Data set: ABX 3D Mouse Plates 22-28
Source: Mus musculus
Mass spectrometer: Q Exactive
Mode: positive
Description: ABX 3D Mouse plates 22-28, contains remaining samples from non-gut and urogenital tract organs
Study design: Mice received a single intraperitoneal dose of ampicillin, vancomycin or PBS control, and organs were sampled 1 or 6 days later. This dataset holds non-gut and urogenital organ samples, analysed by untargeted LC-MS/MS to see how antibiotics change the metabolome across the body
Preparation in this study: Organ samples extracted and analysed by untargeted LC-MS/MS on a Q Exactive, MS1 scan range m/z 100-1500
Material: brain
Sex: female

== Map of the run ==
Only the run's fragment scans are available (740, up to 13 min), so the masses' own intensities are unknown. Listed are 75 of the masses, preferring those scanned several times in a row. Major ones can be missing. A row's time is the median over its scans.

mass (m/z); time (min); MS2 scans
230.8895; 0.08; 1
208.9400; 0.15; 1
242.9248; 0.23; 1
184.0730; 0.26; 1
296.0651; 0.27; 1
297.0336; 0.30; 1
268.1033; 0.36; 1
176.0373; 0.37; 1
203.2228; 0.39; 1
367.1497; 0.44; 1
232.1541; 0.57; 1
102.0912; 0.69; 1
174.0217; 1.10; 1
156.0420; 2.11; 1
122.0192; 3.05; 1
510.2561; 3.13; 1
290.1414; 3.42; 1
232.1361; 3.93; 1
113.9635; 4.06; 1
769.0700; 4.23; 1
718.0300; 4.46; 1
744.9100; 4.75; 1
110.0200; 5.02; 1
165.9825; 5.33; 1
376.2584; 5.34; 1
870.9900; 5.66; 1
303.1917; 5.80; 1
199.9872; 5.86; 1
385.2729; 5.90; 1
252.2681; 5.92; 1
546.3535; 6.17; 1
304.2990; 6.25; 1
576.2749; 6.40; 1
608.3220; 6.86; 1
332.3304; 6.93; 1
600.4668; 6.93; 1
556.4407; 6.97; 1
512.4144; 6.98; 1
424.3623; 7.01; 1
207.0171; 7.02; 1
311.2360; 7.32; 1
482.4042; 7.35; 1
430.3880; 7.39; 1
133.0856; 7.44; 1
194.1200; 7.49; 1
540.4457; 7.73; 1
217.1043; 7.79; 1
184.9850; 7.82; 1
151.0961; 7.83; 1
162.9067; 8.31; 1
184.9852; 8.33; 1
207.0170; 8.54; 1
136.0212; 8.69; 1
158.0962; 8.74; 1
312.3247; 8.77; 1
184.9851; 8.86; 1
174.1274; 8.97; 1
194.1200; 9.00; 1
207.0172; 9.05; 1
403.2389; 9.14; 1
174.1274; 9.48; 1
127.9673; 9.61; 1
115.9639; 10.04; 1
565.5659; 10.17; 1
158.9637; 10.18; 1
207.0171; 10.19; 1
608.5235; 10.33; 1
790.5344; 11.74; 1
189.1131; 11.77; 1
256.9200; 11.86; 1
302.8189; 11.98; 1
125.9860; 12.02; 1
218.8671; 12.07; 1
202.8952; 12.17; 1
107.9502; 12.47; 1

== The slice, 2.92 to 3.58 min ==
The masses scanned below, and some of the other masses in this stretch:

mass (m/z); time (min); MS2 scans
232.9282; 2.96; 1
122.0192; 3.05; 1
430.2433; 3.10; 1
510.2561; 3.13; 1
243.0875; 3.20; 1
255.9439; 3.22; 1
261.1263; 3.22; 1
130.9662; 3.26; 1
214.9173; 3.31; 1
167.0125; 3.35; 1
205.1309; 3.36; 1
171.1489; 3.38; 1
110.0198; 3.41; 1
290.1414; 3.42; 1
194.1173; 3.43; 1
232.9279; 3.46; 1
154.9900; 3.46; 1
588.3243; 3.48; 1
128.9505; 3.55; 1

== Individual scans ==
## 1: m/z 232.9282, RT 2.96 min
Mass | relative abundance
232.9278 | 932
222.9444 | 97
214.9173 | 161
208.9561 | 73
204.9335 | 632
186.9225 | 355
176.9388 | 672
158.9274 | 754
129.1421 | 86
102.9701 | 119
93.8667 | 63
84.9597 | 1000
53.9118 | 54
Reads as inorganic or metal-containing ion. Confidence 0.80.

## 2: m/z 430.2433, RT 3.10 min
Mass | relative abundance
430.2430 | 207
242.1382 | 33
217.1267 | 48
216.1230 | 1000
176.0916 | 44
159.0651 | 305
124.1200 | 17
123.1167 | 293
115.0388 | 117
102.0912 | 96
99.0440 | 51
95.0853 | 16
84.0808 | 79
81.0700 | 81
[M+H]+ of C21H35NO8, probably COC(=O)CCC(=O)OCCN1C(C)(C)CC(OC(=O)CCC(=O)OC)CC1(C)C. Confidence 0.78.
Peaks:
81.0700 C6H9+
84.0808 C5H10N+ tetrahydropyridinium (piperidine type)
99.0440 C5H7O2+
102.0912 C5H12NO+
115.0388 C5H7O3+ (piece *C(=O)CCC(=O)OC)
123.1167 C9H15+
159.0651 C7H11O4+ (piece *CCOC(=O)CCC(=O)OC)
176.0916 C7H14NO4+
216.1230 C10H18NO4+
430.2430 C21H36NO8+ precursor
Candidates for C21H35NO8 [M+H]+, with the chance of each:
COC(=O)CCC(=O)OCCN1C(C)(C)CC(OC(=O)CCC(=O)OC)CC1(C)C (78%)
not listed (22%)

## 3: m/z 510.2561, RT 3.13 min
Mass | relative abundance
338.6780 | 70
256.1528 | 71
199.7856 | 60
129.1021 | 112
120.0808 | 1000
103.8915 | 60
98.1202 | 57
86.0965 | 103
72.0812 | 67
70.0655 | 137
Likely formula C23H35N5O8 ([M+H]+, ion C23H36N5O8+). This scan alone may not settle the call. Confidence 0.84.
Peaks:
70.0655 C4H8N+
72.0812 C4H10N+
86.0965 C5H12N+
120.0808 C8H10N+
129.1021 C6H13N2O+

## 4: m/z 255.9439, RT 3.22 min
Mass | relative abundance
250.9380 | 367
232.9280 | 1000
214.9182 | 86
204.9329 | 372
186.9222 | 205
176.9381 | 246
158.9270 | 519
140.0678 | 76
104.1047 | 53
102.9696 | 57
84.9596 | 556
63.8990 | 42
Reads as inorganic or metal-containing ion. Confidence 0.80.

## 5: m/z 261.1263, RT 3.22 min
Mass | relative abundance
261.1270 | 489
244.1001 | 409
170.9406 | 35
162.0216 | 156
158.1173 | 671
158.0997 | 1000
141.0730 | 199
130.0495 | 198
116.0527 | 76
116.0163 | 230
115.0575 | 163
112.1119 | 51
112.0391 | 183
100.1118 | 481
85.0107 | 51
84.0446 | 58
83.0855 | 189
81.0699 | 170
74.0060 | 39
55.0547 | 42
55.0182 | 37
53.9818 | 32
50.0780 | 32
Tentatively 2-[(2-pentyl-1,3-thiazolidine-4-carbonyl)amino]acetic acid, CCCCCC1NC(C(=O)NCC(=O)O)CS1 or a related isomer (C11H20N2O3S, [M+H]+). Confidence 0.66.
Peaks:
55.0547 C4H7+
81.0699 C6H9+ (C5H12N2O3S lost)
83.0855 C6H11+ (C5H10N2O3S lost)
84.0446 C4H6NO+ (C7H15NO2S lost)
85.0107 C4H5S+ (C7H16N2O3 lost)
100.1118 C6H14N+ (C5H7NO3S lost)
112.0391 C5H6NO2+ (C6H15NOS lost)
112.1119 C7H14N+ (C4H7NO3S lost)
115.0575 C6H11S+ (C5H10N2O3 lost)
116.0163 C4H6NOS+ (C7H15NO2 lost)
116.0527 C5H10NS+ (C6H11NO3 lost)
130.0495 C5H8NO3+ (C6H13NS lost)
141.0730 C8H13S+ (C3H8N2O3 lost)
158.0997 C8H16NS+ (C3H5NO3 lost)
158.1173 C8H16NO2+ (C3H5NOS lost)
162.0216 C5H8NO3S+ (C6H13N lost)
244.1001 C11H18NO3S+ (NH3 lost)
261.1270 C11H21N2O3S+ precursor

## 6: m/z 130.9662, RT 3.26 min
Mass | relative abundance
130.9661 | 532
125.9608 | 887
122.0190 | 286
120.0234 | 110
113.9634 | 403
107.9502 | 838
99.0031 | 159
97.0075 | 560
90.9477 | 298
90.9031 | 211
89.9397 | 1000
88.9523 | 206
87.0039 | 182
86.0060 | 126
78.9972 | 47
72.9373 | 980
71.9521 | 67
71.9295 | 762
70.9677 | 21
Likely iron adduct ion: FeC2H5NO2+. Confidence 0.97.

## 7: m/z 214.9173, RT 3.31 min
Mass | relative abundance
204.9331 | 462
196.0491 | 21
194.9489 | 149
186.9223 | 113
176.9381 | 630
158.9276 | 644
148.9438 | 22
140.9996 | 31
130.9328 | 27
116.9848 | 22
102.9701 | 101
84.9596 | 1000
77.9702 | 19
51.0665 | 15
Reads as inorganic or metal-containing ion. Confidence 0.80.

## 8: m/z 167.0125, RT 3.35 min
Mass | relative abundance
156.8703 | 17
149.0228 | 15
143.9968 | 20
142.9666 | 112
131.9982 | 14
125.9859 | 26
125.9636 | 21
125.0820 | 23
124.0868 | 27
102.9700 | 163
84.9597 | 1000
Likely calcium adduct ion: CaC5H7N2O2+. Confidence 0.86.

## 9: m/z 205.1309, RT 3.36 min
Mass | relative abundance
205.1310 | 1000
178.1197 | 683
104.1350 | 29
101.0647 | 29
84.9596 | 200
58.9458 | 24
Likely formula C10H18N2O ([M+Na]+, ion C10H18N2NaO+). This scan alone may not settle the call. Confidence 0.92.
Peaks:
178.1197 C9H17NNaO+ (HCN lost)
205.1310 C10H18N2NaO+ precursor

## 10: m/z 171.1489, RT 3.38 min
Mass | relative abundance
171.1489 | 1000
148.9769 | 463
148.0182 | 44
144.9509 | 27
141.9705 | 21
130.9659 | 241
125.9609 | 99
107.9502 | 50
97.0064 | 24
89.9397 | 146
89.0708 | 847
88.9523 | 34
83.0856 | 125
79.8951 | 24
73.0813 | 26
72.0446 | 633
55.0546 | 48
[M+H]+ of C9H18N2O; best candidate, uncertain: 3-Cyclohexyl-1,1-dimethylurea, CN(C)C(=O)NC1CCCCC1. Confidence 0.59.
Peaks:
55.0546 C4H7+ (C5H12N2O lost)
72.0446 C3H6NO+ (C6H13N lost)
83.0856 C6H11+ (C3H8N2O lost)
89.0708 C3H9N2O+ (C6H10 lost)
171.1489 C9H19N2O+ precursor
Candidates for C9H18N2O [M+H]+, with the chance of each:
3-Cyclohexyl-1,1-dimethylurea, CN(C)C(=O)NC1CCCCC1 (59%)
not listed (41%)

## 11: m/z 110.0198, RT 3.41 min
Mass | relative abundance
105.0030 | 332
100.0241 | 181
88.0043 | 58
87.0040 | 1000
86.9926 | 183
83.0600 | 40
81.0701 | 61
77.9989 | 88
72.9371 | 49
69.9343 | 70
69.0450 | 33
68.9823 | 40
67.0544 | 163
Reads as inorganic or metal-containing ion. This scan alone may not settle the call. Confidence 0.89.

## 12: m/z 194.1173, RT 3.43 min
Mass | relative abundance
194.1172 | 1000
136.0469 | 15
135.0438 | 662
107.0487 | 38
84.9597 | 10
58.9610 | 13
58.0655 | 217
[M]+ of C11H16NO2; best candidate, uncertain: (4-carboxyphenyl)methyl-trimethylazanium, C[N+](C)(C)Cc1ccc(C(=O)O)cc1. Confidence 0.58.
Peaks:
58.0655 C3H8N+ (C8H8O2 lost)
107.0487 C7H7O+ (C4H9NO lost)
135.0438 C8H7O2+ (C3H9N lost)
194.1172 C11H16NO2+ precursor
Candidates for C11H16NO2 [M]+, with the chance of each:
(4-carboxyphenyl)methyl-trimethylazanium, C[N+](C)(C)Cc1ccc(C(=O)O)cc1 (58%)
(3-carboxyphenyl)methyl-trimethylazanium, C[N+](C)(C)Cc1cccc(C(=O)O)c1 (6%)
not listed (36%)

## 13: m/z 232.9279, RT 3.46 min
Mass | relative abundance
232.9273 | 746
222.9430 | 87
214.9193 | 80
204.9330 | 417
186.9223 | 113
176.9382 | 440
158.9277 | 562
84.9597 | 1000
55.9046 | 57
Reads as inorganic or metal-containing ion. Confidence 0.80.

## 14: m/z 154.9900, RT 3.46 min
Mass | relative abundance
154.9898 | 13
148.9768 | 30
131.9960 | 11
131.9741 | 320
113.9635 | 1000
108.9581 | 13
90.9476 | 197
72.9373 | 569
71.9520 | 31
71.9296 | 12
Reads as inorganic or metal-containing ion. Confidence 0.80.

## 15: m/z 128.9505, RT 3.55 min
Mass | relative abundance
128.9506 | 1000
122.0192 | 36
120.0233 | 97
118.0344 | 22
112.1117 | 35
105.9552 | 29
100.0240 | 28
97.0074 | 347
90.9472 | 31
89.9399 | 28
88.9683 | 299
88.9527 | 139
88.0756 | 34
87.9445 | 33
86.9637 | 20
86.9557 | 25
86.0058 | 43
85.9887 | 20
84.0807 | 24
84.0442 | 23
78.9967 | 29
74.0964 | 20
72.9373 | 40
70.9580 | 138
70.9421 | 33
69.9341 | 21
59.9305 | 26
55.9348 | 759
Reads as inorganic or metal-containing ion. Confidence 0.80.

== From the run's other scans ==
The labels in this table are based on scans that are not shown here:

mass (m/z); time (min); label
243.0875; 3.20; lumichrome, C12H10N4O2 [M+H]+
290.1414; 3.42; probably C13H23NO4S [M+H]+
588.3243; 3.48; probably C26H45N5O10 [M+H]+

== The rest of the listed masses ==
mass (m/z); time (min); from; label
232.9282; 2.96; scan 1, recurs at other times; probably an inorganic or metal-containing ion (perhaps background, or a peak's tail)
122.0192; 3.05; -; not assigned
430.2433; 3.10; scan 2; likely COC(=O)CCC(=O)OCCN1C(C)(C)CC(OC(=O)CCC(=O)OC)CC1(C)C, C21H35NO8 [M+H]+, usually a lab contaminant
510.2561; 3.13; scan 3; probably C23H35N5O8 [M+H]+
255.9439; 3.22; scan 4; probably an inorganic or metal-containing ion
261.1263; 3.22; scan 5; tentatively 2-[(2-pentyl-1,3-thiazolidine-4-carbonyl)amino]acetic acid or an isomer, C11H20N2O3S [M+H]+
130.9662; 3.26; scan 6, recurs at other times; probably an iron adduct ion (perhaps background, or a peak's tail)
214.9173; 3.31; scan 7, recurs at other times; probably an inorganic or metal-containing ion (perhaps background, or a peak's tail)
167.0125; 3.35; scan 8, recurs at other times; probably a calcium adduct ion (perhaps background, or a peak's tail)
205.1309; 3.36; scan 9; probably C10H18N2O [M+Na]+
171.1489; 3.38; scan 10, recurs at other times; tentatively 3-Cyclohexyl-1,1-dimethylurea, C9H18N2O [M+H]+ (perhaps background, or a peak's tail)
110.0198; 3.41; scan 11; probably an inorganic or metal-containing ion
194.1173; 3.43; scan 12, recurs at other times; tentatively (4-carboxyphenyl)methyl-trimethylazanium, C11H16NO2 [M]+, usually a lab contaminant (perhaps background, or a peak's tail)
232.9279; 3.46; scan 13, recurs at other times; probably an inorganic or metal-containing ion (perhaps background, or a peak's tail)
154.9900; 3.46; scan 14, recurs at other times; probably an inorganic or metal-containing ion (perhaps background, or a peak's tail)
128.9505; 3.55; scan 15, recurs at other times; probably an inorganic or metal-containing ion (perhaps background, or a peak's tail)